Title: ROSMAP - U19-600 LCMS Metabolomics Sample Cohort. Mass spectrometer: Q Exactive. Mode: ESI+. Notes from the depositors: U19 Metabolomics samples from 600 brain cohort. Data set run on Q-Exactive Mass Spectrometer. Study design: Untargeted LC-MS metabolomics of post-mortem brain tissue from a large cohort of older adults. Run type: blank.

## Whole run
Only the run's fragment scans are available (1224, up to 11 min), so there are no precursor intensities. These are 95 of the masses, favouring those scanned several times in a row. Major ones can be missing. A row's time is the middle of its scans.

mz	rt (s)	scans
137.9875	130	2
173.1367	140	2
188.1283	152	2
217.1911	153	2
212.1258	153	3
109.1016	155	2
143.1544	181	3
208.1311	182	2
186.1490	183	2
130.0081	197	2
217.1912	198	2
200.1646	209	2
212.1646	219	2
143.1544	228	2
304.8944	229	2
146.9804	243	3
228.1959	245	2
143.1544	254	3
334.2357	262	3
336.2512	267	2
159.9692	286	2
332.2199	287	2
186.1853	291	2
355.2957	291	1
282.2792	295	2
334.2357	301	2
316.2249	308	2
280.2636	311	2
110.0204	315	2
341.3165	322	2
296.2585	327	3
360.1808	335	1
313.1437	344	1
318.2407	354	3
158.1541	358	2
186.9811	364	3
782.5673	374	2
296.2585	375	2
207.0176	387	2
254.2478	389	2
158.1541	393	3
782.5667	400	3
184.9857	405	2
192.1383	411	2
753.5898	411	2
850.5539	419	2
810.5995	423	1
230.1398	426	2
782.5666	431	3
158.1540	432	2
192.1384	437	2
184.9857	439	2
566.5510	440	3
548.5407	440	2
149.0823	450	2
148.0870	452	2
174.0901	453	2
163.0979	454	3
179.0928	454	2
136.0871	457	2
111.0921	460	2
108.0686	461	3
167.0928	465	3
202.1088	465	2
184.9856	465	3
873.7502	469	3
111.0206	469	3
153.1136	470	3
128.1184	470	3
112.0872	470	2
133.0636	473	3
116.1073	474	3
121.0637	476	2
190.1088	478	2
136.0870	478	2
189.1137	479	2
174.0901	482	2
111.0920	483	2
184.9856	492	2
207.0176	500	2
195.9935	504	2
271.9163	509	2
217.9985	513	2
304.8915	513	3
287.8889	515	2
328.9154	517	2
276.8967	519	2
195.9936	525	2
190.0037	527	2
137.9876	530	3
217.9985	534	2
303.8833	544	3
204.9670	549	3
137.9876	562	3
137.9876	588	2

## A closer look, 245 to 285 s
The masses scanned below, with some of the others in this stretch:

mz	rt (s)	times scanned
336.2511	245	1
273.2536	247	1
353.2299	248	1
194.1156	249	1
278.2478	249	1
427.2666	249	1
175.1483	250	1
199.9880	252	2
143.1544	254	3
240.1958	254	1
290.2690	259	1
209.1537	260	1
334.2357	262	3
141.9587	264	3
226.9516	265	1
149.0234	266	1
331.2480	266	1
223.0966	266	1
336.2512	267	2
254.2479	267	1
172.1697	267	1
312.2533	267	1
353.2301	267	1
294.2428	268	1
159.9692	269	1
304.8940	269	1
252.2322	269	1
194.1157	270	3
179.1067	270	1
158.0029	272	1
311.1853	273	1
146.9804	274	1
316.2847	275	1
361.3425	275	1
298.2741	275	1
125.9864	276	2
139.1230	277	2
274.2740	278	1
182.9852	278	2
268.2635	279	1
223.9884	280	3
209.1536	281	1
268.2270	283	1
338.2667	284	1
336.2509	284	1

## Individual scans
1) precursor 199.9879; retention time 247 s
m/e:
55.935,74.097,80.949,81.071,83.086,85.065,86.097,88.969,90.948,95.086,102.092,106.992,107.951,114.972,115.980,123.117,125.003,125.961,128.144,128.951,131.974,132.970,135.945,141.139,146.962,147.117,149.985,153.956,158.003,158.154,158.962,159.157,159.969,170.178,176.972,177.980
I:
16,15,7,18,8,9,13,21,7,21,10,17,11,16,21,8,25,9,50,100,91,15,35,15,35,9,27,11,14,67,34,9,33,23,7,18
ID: Reads as inorganic or metal-containing ion.

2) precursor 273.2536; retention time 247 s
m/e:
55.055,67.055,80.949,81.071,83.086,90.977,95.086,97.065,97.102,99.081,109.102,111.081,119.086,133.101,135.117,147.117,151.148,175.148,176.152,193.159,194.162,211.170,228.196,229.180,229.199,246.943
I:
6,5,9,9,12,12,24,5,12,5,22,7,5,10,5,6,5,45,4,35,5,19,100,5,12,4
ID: Mass differences fit C2H7N to 228.196. Candidate ion formulas, none certain: C15H33N2O2+, score 0.15.

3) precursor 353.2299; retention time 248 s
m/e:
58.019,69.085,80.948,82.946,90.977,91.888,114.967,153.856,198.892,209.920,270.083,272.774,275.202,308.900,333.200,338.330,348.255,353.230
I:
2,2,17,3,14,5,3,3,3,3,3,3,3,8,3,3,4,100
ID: Ion formula C18H34NaO5+; adduct and structure open. Another ion of the same compound would help confirm this.

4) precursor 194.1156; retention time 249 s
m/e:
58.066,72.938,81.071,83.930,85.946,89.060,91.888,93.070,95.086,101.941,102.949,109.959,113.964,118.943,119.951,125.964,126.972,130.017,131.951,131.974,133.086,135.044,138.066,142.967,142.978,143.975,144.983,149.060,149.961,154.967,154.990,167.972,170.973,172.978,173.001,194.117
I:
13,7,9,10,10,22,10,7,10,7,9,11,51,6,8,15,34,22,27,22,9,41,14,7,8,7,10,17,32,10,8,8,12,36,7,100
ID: Reads as inorganic or metal-containing ion. This scan alone may not settle the call.

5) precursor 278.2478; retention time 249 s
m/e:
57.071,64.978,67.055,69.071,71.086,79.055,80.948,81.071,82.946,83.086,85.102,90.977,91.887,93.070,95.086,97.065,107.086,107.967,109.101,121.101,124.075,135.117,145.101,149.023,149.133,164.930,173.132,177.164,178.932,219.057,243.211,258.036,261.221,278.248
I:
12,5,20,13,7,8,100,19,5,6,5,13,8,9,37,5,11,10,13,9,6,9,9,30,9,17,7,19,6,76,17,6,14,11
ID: Ion formula probably C18H32NO+. Some main peaks are unassigned, so the spectrum may be mixed.

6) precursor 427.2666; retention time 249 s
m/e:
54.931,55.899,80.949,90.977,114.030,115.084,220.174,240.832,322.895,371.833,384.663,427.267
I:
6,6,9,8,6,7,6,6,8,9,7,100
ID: Ion formula C21H40NaO7+; adduct and structure open. Another ion of the same compound would help confirm this.

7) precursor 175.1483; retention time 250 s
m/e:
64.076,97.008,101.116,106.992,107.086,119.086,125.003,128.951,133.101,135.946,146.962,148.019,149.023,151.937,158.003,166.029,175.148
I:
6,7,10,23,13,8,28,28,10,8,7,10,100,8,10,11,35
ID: Ion formula probably C13H19+. This scan alone may not settle the call. Some main peaks are unassigned, so the spectrum may be mixed.

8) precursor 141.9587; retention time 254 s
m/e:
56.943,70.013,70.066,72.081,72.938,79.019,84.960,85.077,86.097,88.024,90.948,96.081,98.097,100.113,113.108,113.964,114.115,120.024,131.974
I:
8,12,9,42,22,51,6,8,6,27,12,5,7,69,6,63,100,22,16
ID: Probably not a sample metabolite as such: iron adduct ion, FeC3H4NO2+. This scan alone may not settle the call.

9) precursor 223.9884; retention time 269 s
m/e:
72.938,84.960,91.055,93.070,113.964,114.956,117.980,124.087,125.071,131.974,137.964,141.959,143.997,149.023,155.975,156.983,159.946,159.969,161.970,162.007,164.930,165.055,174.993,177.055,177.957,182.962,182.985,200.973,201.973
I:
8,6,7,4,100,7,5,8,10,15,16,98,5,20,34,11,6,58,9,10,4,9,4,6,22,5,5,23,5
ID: Reads as inorganic or metal-containing ion.

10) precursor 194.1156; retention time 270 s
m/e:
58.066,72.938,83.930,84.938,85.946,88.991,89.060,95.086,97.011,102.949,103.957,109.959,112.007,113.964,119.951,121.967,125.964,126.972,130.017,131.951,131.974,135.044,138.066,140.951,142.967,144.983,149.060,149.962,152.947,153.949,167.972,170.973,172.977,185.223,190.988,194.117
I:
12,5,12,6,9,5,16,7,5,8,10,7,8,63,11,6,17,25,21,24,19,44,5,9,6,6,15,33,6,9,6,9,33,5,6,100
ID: Reads as inorganic or metal-containing ion. This scan alone may not settle the call.

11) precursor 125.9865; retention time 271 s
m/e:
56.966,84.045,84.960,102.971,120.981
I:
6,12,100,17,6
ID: Probably not a sample metabolite as such: calcium adduct ion, CaC3H4NO2+.

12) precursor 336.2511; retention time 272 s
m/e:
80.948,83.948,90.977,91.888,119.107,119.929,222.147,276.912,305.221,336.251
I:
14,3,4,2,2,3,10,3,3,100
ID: Ion formula C18H35NNaO3+; adduct and structure open. This scan alone may not settle the call.

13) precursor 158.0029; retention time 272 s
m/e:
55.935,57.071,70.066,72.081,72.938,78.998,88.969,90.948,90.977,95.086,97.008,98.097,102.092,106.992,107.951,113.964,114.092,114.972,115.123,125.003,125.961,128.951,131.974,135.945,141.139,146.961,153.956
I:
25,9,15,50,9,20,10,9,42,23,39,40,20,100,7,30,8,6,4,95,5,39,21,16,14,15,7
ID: No annotation.

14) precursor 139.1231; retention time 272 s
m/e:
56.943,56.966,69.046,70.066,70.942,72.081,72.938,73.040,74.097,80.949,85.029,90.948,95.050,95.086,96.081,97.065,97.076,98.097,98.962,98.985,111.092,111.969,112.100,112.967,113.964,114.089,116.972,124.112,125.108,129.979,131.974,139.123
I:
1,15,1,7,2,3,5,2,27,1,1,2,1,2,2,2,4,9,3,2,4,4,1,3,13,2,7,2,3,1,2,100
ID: Ion formula probably C8H15N2+. The call may need more than this one scan.
Annotated peaks:
69.046 C3H5N2+ (C5H10 lost)
70.066 C4H8N+ (C4H7N lost)
72.081 C4H10N+ (C4H5N lost)
74.097 C4H12N+ (C4H3N lost)
95.086 C7H11+ (CH4N2 lost)
96.081 C6H10N+ (C2H5N lost)
97.076 C5H9N2+ (C3H6 lost)
98.097 C6H12N+ (C2H3N lost)
111.092 C6H11N2+ (C2H4 lost)
125.108 C7H13N2+ (CH2 lost)
139.123 C8H15N2+ (precursor)

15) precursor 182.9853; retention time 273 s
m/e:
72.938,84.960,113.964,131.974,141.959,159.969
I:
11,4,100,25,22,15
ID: Reads as inorganic or metal-containing ion.

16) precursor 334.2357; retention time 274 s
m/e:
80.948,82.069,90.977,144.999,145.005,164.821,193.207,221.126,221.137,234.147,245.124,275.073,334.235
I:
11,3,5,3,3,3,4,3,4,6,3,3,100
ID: Ion formula probably C18H33NNaO3+. This scan alone may not settle the call.

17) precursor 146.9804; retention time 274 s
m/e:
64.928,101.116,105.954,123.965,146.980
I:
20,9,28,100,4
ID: Reads as inorganic or metal-containing ion.

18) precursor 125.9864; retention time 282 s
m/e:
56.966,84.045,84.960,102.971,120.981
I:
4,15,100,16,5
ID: Probably not a sample metabolite as such: calcium adduct ion, CaC3H4NO2+.

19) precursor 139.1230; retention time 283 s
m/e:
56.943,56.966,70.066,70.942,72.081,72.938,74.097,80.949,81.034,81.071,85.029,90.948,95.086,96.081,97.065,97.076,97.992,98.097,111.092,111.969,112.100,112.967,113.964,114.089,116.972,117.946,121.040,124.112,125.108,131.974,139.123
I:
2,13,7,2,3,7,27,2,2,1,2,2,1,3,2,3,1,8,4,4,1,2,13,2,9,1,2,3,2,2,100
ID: Ion formula probably C8H15N2+. The call may need more than this one scan.
Annotated peaks:
70.066 C4H8N+ (C4H7N lost)
72.081 C4H10N+ (C4H5N lost)
74.097 C4H12N+ (C4H3N lost)
81.071 C6H9+ (C2H6N2 lost)
95.086 C7H11+ (CH4N2 lost)
96.081 C6H10N+ (C2H5N lost)
97.076 C5H9N2+ (C3H6 lost)
98.097 C6H12N+ (C2H3N lost)
111.092 C6H11N2+ (C2H4 lost)
125.108 C7H13N2+ (CH2 lost)
139.123 C8H15N2+ (precursor)

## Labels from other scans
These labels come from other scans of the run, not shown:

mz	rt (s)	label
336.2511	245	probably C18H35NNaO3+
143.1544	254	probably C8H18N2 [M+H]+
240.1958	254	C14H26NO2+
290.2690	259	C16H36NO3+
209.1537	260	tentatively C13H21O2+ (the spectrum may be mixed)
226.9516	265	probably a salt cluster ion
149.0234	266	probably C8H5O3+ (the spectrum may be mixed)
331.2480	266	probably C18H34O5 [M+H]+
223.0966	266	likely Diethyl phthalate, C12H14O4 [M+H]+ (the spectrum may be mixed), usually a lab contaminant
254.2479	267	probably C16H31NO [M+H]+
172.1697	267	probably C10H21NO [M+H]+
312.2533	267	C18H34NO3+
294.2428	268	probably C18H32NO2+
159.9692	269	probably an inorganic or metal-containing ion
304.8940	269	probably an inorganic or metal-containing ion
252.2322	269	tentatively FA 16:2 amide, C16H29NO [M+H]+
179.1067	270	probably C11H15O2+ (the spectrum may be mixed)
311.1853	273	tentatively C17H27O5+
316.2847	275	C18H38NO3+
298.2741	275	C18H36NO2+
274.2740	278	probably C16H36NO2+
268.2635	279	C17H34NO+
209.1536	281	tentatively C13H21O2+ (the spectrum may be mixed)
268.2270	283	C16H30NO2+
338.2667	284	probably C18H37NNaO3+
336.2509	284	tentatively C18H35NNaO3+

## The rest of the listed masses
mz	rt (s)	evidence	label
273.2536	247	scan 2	no label
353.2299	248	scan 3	probably C18H34NaO5+
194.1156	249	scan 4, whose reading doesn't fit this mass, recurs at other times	no label (perhaps background, or a peak's tail)
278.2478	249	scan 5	tentatively C18H32NO+ (the spectrum may be mixed)
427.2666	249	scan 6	probably C21H40NaO7+
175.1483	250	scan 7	tentatively C13H19+ (the spectrum may be mixed)
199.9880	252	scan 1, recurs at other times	probably an inorganic or metal-containing ion (perhaps background, or a peak's tail)
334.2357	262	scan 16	tentatively C18H33NNaO3+
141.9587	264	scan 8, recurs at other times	probably an iron adduct ion (perhaps background, or a peak's tail)
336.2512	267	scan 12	probably C18H35NNaO3+
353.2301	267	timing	probably [M+Na]+ of the molecule that gives 331.2480 (C18H34O5)
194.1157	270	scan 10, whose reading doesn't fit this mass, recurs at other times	no label (perhaps background, or a peak's tail)
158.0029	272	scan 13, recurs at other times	no label (perhaps background, or a peak's tail)
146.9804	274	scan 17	probably an inorganic or metal-containing ion
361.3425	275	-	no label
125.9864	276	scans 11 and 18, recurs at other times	probably a calcium adduct ion (perhaps background, or a peak's tail)
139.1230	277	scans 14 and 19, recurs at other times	tentatively C8H15N2+ (perhaps background, or a peak's tail)
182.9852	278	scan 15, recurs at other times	probably an inorganic or metal-containing ion (perhaps background, or a peak's tail)
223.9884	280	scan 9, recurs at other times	probably an inorganic or metal-containing ion (perhaps background, or a peak's tail)

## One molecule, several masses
- At 266 s, 2 masses probably come from one molecule, C18H34O5: 331.2480 [M+H]+ and 353.2301 [M+Na]+.